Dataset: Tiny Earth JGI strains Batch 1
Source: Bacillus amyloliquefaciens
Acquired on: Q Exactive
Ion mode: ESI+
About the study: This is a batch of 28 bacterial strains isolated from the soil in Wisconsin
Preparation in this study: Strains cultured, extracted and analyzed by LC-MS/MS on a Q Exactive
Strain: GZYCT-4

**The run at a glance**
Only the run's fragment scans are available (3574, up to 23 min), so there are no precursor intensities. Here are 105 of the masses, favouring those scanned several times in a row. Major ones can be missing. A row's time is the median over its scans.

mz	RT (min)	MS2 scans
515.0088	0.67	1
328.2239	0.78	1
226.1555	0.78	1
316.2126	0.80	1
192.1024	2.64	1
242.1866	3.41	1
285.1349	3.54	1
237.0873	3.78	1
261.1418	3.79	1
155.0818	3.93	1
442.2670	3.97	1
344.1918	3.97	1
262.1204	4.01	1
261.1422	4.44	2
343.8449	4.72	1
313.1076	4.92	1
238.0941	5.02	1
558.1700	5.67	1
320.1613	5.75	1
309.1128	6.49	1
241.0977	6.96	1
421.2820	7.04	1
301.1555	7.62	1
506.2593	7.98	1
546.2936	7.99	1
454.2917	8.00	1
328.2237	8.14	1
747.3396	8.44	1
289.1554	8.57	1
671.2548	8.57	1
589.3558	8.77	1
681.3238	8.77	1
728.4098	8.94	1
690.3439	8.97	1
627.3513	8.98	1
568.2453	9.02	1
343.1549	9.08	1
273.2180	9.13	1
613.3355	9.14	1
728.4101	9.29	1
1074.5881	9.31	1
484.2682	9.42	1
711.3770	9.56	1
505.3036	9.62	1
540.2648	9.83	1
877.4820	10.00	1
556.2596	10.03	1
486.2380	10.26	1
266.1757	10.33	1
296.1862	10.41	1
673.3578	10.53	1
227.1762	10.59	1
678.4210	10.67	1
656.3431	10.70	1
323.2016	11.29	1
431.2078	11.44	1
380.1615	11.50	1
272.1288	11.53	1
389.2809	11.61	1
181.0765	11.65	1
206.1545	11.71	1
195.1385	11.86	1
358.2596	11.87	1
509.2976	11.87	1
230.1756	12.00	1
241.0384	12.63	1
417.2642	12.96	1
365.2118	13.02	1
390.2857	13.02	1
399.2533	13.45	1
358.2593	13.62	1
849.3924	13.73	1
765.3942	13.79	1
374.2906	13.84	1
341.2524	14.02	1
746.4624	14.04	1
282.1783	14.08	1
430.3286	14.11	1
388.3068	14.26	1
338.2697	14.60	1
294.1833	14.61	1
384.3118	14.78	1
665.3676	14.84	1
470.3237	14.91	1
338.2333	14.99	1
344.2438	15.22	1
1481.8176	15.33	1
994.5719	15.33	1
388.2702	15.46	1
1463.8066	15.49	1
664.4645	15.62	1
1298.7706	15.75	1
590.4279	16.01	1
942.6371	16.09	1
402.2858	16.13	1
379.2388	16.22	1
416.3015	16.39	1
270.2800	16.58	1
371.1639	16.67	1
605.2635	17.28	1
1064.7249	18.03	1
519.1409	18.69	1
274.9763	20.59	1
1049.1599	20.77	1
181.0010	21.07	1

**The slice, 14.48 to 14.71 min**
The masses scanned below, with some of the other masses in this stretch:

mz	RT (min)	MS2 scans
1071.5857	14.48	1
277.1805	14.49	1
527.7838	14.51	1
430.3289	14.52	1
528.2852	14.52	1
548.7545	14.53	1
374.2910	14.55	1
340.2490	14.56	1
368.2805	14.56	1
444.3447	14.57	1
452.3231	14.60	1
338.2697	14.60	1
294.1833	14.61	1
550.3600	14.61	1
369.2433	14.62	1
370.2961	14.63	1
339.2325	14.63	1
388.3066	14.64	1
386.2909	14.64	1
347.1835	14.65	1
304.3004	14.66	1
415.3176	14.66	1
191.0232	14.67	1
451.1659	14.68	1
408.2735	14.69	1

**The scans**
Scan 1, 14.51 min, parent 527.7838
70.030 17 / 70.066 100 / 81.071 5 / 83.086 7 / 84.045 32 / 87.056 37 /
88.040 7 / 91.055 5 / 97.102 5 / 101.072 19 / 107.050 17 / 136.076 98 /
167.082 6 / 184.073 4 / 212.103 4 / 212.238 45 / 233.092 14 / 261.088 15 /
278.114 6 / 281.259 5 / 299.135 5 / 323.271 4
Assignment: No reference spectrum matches. No confident formula. Small ions: 167.082 C8H11N2O2+, 136.076 C8H10NO+, 107.050 C7H7O+, 101.072 C4H9N2O+, 91.055 C7H7+, 88.040 C3H6NO2+, 87.056 C3H7N2O+, 84.045 C4H6NO+, 83.086 C6H11+, 81.071 C6H9+. Commonly read as 136.076 (tyrosine immonium), 84.045 (glutamate or glutamine fragment), though other structures fit.

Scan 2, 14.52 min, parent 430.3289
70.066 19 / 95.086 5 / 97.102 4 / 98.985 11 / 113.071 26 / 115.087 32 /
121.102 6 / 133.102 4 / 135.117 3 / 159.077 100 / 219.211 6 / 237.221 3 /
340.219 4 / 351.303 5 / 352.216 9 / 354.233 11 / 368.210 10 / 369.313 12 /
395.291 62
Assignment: Tentative composition C22H44N3O5+. Class: Carboxylic acids and derivatives.
Assigned peaks:
- m/z 70.066 C4H8N+
- m/z 95.086 C7H11+
- m/z 113.071 C5H9N2O+
- m/z 115.087 C5H11N2O+
- m/z 121.102 C9H13+
- m/z 159.077 C6H11N2O3+
- m/z 219.211 C16H27+
- m/z 351.303 C21H39N2O2+
- m/z 369.313 C21H41N2O3+
- m/z 395.291 C22H39N2O4+

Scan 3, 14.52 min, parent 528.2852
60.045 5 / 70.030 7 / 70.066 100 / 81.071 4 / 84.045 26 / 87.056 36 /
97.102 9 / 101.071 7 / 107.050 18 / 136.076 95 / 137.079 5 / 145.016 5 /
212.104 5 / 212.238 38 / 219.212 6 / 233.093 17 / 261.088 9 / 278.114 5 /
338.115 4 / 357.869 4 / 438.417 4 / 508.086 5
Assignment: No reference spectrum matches. No confident formula. Small ions: 136.076 C8H10NO+, 107.050 C7H7O+, 101.071 C4H9N2O+, 97.102 C7H13+, 87.056 C3H7N2O+, 84.045 C4H6NO+. Commonly read as 136.076 (tyrosine immonium), 84.045 (glutamate or glutamine fragment), though other structures fit.

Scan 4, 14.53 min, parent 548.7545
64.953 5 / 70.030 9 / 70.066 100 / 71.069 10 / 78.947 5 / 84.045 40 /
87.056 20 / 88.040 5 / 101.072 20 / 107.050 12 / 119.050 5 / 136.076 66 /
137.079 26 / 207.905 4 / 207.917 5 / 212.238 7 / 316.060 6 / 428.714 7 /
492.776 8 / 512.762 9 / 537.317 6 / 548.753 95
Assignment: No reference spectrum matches. No confident formula. Small ions: 136.076 C8H10NO+, 107.050 C7H7O+, 101.072 C4H9N2O+, 87.056 C3H7N2O+, 84.045 C4H6NO+. Commonly read as 136.076 (tyrosine immonium), 84.045 (glutamate or glutamine fragment), though other structures fit.

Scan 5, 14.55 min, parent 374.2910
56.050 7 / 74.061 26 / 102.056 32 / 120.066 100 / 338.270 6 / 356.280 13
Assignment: Likely formula C20H39NO5 ([M+H]+, ion C20H40NO5+). Class: Carboxylic acids and derivatives.
Possible structures for C20H39NO5 [M+H]+ (probability):
- CC(O)C(NC(=O)CCCCCCCCCCCCCCCO)C(=O)O (in silico) (5%)
- CCCCCCC(O)CCCCCCCCC(=O)NC(C(=O)O)C(C)O (in silico) (5%)
- CCCCCCCCCCCCCCC(O)C(=O)NC(C(=O)O)C(C)O (in silico) (3%)
- something else (87%)
Assigned peaks:
- m/z 56.050 C3H6N+
- m/z 74.061 C3H8NO+
- m/z 102.056 C4H8NO2+
- m/z 120.066 C4H10NO3+
- m/z 338.270 C20H36NO3+
- m/z 356.280 C20H38NO4+

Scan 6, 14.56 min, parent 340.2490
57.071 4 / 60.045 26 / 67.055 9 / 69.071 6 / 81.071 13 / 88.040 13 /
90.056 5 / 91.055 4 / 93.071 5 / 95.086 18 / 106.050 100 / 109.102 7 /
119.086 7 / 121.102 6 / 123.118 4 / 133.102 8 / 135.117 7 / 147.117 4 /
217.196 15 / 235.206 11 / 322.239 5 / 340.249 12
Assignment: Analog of FA 16:2 amide of alanine; mass difference +15.9949, +O. So [M+H]+ of C19H33NO4. Suggests an extra oxygen (hydroxylated or oxidized form). The link is tentative.
Assigned peaks:
- m/z 57.071 C4H9+
- m/z 67.055 C5H7+
- m/z 69.071 C5H9+
- m/z 81.071 C6H9+
- m/z 90.056 C3H8NO2+
- m/z 91.055 C7H7+
- m/z 93.071 C7H9+
- m/z 95.086 C7H11+
- m/z 106.050 C3H8NO3+
- m/z 109.102 C8H13+
- m/z 119.086 C9H11+
- m/z 121.102 C9H13+
- m/z 123.118 C9H15+
- m/z 133.102 C10H13+
- m/z 135.117 C10H15+
- m/z 147.117 C11H15+
- m/z 217.196 C16H25+
- m/z 235.206 C16H27O+
- m/z 340.249 precursor

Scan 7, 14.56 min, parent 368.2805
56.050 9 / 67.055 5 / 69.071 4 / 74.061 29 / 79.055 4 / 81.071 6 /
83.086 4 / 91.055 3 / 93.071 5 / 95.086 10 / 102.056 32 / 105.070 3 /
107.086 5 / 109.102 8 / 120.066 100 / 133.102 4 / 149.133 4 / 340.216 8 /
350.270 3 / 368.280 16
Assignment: Ion formula C21H38NO4+; adduct and structure open. Class: Carboxylic acids and derivatives.
Assigned peaks:
- m/z 56.050 C3H6N+
- m/z 67.055 C5H7+
- m/z 69.071 C5H9+
- m/z 74.061 C3H8NO+
- m/z 79.055 C6H7+
- m/z 81.071 C6H9+
- m/z 93.071 C7H9+
- m/z 95.086 C7H11+
- m/z 102.056 C4H8NO2+
- m/z 107.086 C8H11+
- m/z 109.102 C8H13+
- m/z 120.066 C4H10NO3+
- m/z 133.102 C10H13+
- m/z 368.280 precursor

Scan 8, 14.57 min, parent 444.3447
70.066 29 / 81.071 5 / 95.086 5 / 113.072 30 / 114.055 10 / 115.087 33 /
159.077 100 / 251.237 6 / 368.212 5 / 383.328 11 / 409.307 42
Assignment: Level 3: related to the [M+H]+ ion of 3-hydroxyhexadecanoyl citrulline, CCCCCCCCCCCCCC(O)CC(=O)NC(CCCNC(N)=O)C(=O)O, with +CH2 (+14.0157 Da). So [M+H]+ of C23H45N3O5. Likely change: one more CH2 (methylated form or homolog). The scaffold is a hypothesis.
Assigned peaks:
- m/z 70.066 C4H8N+
- m/z 81.071 C6H9+
- m/z 95.086 C7H11+
- m/z 113.072 C5H9N2O+
- m/z 114.055 C5H8NO2+
- m/z 115.087 C5H11N2O+
- m/z 159.077 C6H11N2O3+
- m/z 251.237 C17H31O+
- m/z 383.328 C22H43N2O3+
- m/z 409.307 C23H41N2O4+

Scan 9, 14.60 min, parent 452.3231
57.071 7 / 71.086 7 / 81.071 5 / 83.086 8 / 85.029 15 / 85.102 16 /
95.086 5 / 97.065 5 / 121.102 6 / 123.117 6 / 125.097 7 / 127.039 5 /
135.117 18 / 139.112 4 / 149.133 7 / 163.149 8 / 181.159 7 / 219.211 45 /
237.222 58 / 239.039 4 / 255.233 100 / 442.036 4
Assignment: Likely formula C22H42O8 ([M+NH4]+, ion C22H46NO8+).
Assigned peaks:
- m/z 57.071 C4H9+
- m/z 71.086 C5H11+
- m/z 81.071 C6H9+
- m/z 83.086 C6H11+
- m/z 85.029 C4H5O2+
- m/z 85.102 C6H13+
- m/z 95.086 C7H11+
- m/z 97.065 C6H9O+
- m/z 121.102 C9H13+
- m/z 123.117 C9H15+
- m/z 125.097 C8H13O+
- m/z 127.039 C6H7O3+
- m/z 135.117 C10H15+
- m/z 139.112 C9H15O+
- m/z 149.133 C11H17+
- m/z 163.149 C12H19+
- m/z 181.159 C12H21O+
- m/z 219.211 C16H27+
- m/z 237.222 C16H29O+
- m/z 255.233 C16H31O2+

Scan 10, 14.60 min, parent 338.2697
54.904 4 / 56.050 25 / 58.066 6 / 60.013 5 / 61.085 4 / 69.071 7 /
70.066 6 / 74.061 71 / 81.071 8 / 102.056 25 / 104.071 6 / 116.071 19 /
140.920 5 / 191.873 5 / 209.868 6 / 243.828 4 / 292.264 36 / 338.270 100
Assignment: Appears at about the same time as scan 5, and the two masses fit one molecule, C20H39NO5, as [M+H]+ there and [M+H-2H2O]+ here. That would make the ion C20H36NO3+.
Assigned peaks:
- m/z 56.050 C3H6N+
- m/z 58.066 C3H8N+
- m/z 69.071 C5H9+
- m/z 70.066 C4H8N+
- m/z 74.061 C3H8NO+
- m/z 81.071 C6H9+
- m/z 102.056 C4H8NO2+
- m/z 104.071 C4H10NO2+
- m/z 116.071 C5H10NO2+
- m/z 292.264 C19H34NO+
- m/z 338.270 precursor

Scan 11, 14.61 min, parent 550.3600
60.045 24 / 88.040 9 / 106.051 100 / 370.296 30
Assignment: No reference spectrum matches. Tentative formulas, best first: C27H52NO10+, score 0.65. Losses from the precursor: C6H12O6 to 370.296. Small ions: 106.051 C3H8NO3+, 88.040 C3H6NO2+.

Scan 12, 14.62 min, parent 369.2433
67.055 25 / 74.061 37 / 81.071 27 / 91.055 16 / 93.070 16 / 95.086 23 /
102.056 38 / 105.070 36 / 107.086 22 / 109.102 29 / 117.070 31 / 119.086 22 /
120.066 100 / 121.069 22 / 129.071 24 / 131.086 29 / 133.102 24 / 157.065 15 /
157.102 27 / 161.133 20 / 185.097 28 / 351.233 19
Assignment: Tentative composition C24H33O3+.
Assigned peaks:
- m/z 67.055 C5H7+
- m/z 81.071 C6H9+
- m/z 91.055 C7H7+
- m/z 93.070 C7H9+
- m/z 95.086 C7H11+
- m/z 105.070 C8H9+
- m/z 107.086 C8H11+
- m/z 109.102 C8H13+
- m/z 117.070 C9H9+
- m/z 119.086 C9H11+
- m/z 129.071 C10H9+
- m/z 131.086 C10H11+
- m/z 133.102 C10H13+
- m/z 157.065 C11H9O+
- m/z 157.102 C12H13+
- m/z 161.133 C12H17+
- m/z 185.097 C13H13O+
- m/z 351.233 C24H31O2+

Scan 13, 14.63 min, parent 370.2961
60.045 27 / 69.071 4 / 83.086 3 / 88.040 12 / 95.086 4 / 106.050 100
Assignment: Ion formula C21H40NO4+; adduct and structure open. Class: Carboxylic acids and derivatives.
Assigned peaks:
- m/z 60.045 C2H6NO+
- m/z 69.071 C5H9+
- m/z 88.040 C3H6NO2+
- m/z 95.086 C7H11+
- m/z 106.050 C3H8NO3+

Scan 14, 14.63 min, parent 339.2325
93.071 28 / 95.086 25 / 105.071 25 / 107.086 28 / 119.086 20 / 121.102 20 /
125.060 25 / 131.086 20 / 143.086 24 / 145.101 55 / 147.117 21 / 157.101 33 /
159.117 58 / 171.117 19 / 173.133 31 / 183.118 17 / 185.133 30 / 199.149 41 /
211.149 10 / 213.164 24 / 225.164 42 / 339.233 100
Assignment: Ion formula C23H31O2+; adduct and structure open.
Assigned peaks:
- m/z 93.071 C7H9+
- m/z 95.086 C7H11+
- m/z 105.071 C8H9+
- m/z 107.086 C8H11+
- m/z 119.086 C9H11+
- m/z 121.102 C9H13+
- m/z 125.060 C7H9O2+
- m/z 131.086 C10H11+
- m/z 143.086 C11H11+
- m/z 145.101 C11H13+
- m/z 147.117 C11H15+
- m/z 157.101 C12H13+
- m/z 159.117 C12H15+
- m/z 171.117 C13H15+
- m/z 173.133 C13H17+
- m/z 183.118 C14H15+
- m/z 185.133 C14H17+
- m/z 199.149 C15H19+
- m/z 211.149 C16H19+
- m/z 213.164 C16H21+
- m/z 225.164 C17H21+
- m/z 339.233 precursor

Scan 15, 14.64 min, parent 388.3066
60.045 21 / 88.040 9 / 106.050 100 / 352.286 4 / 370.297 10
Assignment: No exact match. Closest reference: 3-hydroxyhexadecanoyl serine, CCCCCCCCCCCCCC(O)CC(=O)NC(CO)C(=O)O ([M+H]+ 360.2744), shifted by +28.0313 (+C2H4). Ion C21H42NO5+, neutral C21H41NO5. Probably C2H4 more (chain two carbons longer, or two methyls); the site is not known.
Assigned peaks:
- m/z 60.045 C2H6NO+
- m/z 88.040 C3H6NO2+
- m/z 106.050 C3H8NO3+
- m/z 352.286 C21H38NO3+
- m/z 370.297 C21H40NO4+

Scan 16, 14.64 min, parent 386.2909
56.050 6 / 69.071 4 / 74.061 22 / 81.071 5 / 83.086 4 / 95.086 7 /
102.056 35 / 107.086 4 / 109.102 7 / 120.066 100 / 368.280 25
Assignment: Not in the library, but it fragments like 3-hydroxyhexadecanoyl threonine (CCCCCCCCCCCCCC(O)CC(=O)NC(C(=O)O)C(C)O) offset by +12.0000 = +C. That gives C21H39NO5 ([M+H]+).
Assigned peaks:
- m/z 56.050 C3H6N+
- m/z 69.071 C5H9+
- m/z 74.061 C3H8NO+
- m/z 81.071 C6H9+
- m/z 83.086 C6H11+
- m/z 95.086 C7H11+
- m/z 102.056 C4H8NO2+
- m/z 107.086 C8H11+
- m/z 109.102 C8H13+
- m/z 120.066 C4H10NO3+
- m/z 368.280 C21H38NO4+

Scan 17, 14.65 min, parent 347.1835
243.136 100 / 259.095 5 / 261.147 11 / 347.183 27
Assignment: Tentative composition C18H28NaO5+. This scan alone may not settle the call.
Assigned peaks:
- m/z 243.136 C14H20NaO2+
- m/z 259.095 C13H16NaO4+
- m/z 261.147 C14H22NaO3+
- m/z 347.183 precursor

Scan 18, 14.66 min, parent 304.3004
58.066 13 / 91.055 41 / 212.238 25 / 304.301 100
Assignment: Likely Benzododecinium, CCCCCCCCCCCC[N+](C)(C)Cc1ccccc1 or a close isomer (C21H38N, [M]+). Class: Benzene and substituted derivatives.
Assigned peaks:
- m/z 58.066 C3H8N+
- m/z 91.055 C7H7+
- m/z 212.238 C14H30N+
- m/z 304.301 precursor

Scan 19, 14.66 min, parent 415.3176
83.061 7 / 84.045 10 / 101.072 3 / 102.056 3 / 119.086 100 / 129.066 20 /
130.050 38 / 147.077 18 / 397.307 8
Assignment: Likely formula C22H42N2O5 ([M+H]+, ion C22H43N2O5+). Class: Carboxylic acids and derivatives.
Possible structures for C22H42N2O5 [M+H]+ (probability):
- CCCCCCCCCCCCCCC(O)CC(=O)NC(CCC(N)=O)C(=O)O (in silico) (14%)
- something else (86%)
Assigned peaks:
- m/z 83.061 C4H7N2+
- m/z 84.045 C4H6NO+
- m/z 119.086 C9H11+
- m/z 129.066 C5H9N2O2+
- m/z 130.050 C5H8NO3+
- m/z 147.077 C5H11N2O3+
- m/z 397.307 C22H41N2O4+

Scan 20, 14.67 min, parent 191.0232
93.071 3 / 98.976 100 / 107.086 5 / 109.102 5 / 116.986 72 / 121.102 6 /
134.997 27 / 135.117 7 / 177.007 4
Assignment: Likely calcium adduct ion: CaC5H11O5+. This scan alone may not settle the call.

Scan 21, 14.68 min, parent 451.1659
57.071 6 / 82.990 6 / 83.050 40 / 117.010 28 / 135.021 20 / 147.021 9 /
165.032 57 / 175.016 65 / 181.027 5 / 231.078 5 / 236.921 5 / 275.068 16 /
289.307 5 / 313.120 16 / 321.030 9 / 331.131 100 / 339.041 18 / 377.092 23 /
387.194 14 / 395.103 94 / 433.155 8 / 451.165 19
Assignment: Tentative composition C19H33O8P2+.
Assigned peaks:
- m/z 57.071 C4H9+
- m/z 82.990 H4O3P+
- m/z 83.050 C5H7O+
- m/z 135.021 C4H8O3P+
- m/z 147.021 C5H8O3P+
- m/z 165.032 C5H10O4P+
- m/z 175.016 C6H8O4P+
- m/z 181.027 C5H10O5P+
- m/z 313.120 C15H22O5P+
- m/z 321.030 C11H15O7P2+
- m/z 339.041 C11H17O8P2+
- m/z 377.092 C15H23O7P2+
- m/z 395.103 C15H25O8P2+
- m/z 433.155 C19H31O7P2+
- m/z 451.165 precursor

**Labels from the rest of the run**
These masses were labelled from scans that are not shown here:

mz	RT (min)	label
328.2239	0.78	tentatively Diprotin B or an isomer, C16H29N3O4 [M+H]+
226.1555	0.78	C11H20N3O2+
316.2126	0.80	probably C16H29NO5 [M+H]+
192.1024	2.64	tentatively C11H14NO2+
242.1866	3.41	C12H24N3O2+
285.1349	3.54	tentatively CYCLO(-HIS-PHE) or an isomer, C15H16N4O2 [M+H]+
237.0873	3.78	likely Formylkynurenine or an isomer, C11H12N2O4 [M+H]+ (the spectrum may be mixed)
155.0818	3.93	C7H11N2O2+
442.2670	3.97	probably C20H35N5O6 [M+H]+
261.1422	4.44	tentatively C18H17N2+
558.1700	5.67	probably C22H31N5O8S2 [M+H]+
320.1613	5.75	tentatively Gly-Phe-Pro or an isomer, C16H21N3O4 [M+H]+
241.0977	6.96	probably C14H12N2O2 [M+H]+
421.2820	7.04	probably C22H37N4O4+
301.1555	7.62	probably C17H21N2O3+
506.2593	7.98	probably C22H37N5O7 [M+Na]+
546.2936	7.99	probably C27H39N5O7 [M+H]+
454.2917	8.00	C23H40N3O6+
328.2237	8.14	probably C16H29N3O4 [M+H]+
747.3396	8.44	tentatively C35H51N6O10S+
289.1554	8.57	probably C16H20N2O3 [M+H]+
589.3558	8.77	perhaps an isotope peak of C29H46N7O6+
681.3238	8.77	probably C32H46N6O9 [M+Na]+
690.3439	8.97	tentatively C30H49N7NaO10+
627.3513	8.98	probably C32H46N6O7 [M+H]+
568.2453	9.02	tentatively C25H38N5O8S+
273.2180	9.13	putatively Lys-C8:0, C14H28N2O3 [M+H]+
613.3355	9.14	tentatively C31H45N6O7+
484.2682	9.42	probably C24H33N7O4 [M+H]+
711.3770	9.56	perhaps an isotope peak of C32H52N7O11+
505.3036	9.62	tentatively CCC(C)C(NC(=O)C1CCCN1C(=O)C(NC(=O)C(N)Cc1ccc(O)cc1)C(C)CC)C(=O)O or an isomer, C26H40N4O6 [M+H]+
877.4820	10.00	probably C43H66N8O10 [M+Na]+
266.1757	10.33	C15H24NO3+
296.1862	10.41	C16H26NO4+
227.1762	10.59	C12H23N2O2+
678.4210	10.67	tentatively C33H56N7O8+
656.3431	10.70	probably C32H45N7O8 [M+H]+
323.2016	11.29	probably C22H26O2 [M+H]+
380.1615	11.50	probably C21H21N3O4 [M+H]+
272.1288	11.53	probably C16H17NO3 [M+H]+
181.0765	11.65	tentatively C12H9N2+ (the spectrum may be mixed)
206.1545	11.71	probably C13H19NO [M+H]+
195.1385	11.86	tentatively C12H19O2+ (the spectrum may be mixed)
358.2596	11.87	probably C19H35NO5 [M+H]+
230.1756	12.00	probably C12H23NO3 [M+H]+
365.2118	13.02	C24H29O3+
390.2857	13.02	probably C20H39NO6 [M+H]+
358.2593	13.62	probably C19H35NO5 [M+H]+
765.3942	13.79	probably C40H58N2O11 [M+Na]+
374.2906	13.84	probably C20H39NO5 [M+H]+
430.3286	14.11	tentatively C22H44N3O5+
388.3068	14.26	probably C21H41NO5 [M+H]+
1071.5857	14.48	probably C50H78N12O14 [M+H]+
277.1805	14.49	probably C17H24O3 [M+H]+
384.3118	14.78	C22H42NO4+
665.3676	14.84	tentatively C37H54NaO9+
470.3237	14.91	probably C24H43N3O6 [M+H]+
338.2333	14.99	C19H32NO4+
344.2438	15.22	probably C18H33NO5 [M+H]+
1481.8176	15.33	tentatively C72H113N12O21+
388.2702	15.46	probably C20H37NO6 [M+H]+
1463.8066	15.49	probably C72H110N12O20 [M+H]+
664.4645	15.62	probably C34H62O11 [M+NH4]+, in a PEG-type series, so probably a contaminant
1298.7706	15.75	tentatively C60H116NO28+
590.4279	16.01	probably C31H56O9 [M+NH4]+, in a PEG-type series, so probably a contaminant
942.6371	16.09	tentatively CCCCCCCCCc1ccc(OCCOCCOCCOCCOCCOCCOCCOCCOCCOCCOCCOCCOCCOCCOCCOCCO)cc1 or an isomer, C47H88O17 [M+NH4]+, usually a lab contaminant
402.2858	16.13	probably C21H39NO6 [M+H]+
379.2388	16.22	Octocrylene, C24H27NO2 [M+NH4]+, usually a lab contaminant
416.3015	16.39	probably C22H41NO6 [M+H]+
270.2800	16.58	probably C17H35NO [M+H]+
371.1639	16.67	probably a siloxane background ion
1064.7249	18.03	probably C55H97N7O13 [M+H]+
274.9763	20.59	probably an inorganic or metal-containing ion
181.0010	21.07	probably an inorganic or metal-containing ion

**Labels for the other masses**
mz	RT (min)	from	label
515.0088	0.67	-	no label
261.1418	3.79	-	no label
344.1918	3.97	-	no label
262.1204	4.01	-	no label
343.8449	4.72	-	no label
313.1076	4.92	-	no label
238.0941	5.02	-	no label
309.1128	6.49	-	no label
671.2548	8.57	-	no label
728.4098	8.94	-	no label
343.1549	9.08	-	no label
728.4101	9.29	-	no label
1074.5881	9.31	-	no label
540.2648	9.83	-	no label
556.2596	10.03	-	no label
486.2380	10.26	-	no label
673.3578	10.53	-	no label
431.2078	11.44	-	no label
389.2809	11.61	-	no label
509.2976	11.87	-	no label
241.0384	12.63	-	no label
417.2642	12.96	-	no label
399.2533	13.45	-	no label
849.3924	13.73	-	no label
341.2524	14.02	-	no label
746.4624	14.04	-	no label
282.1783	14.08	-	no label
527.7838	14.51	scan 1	no label
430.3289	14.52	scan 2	tentatively C22H44N3O5+
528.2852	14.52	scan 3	no label
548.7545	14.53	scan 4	no label
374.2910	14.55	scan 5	probably C20H39NO5 [M+H]+
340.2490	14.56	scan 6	probably C19H33NO4 [M+H]+
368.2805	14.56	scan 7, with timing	probably [M+H-H2O]+ of the molecule that gives 386.2909 (C21H39NO5)
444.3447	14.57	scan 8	probably C23H45N3O5 [M+H]+
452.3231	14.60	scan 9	probably C22H42O8 [M+NH4]+
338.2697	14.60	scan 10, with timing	probably [M+H-2H2O]+ of the molecule that gives 374.2910 (C20H39NO5)
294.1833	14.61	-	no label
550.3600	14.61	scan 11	no label
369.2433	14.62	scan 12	tentatively C24H33O3+
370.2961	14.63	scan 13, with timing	probably [M+H-H2O]+ of the molecule that gives 388.3066 (C21H41NO5)
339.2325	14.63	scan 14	C23H31O2+
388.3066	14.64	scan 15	probably C21H41NO5 [M+H]+
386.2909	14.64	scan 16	probably C21H39NO5 [M+H]+
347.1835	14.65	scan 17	tentatively C18H28NaO5+
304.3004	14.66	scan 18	likely Benzododecinium or an isomer, C21H38N [M]+, usually a lab contaminant
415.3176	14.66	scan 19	probably C22H42N2O5 [M+H]+
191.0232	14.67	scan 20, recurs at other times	probably a calcium adduct ion (perhaps background, or a peak's tail)
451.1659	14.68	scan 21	tentatively C19H33O8P2+
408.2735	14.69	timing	probably [M+Na]+ of the molecule that gives 386.2909 (C21H39NO5)
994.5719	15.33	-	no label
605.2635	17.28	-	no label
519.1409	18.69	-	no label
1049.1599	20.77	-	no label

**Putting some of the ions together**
- At 14.55 min, 2 masses probably come from one molecule, C20H39NO5: 374.2910 [M+H]+ and 338.2697 [M+H-2H2O]+.
- At 14.64 min, 2 masses probably come from one molecule, C21H41NO5: 388.3066 [M+H]+ and 370.2961 [M+H-H2O]+.
- At 14.64 min, 3 masses probably come from one molecule, C21H39NO5: 386.2909 [M+H]+, 408.2735 [M+Na]+ and 368.2805 [M+H-H2O]+.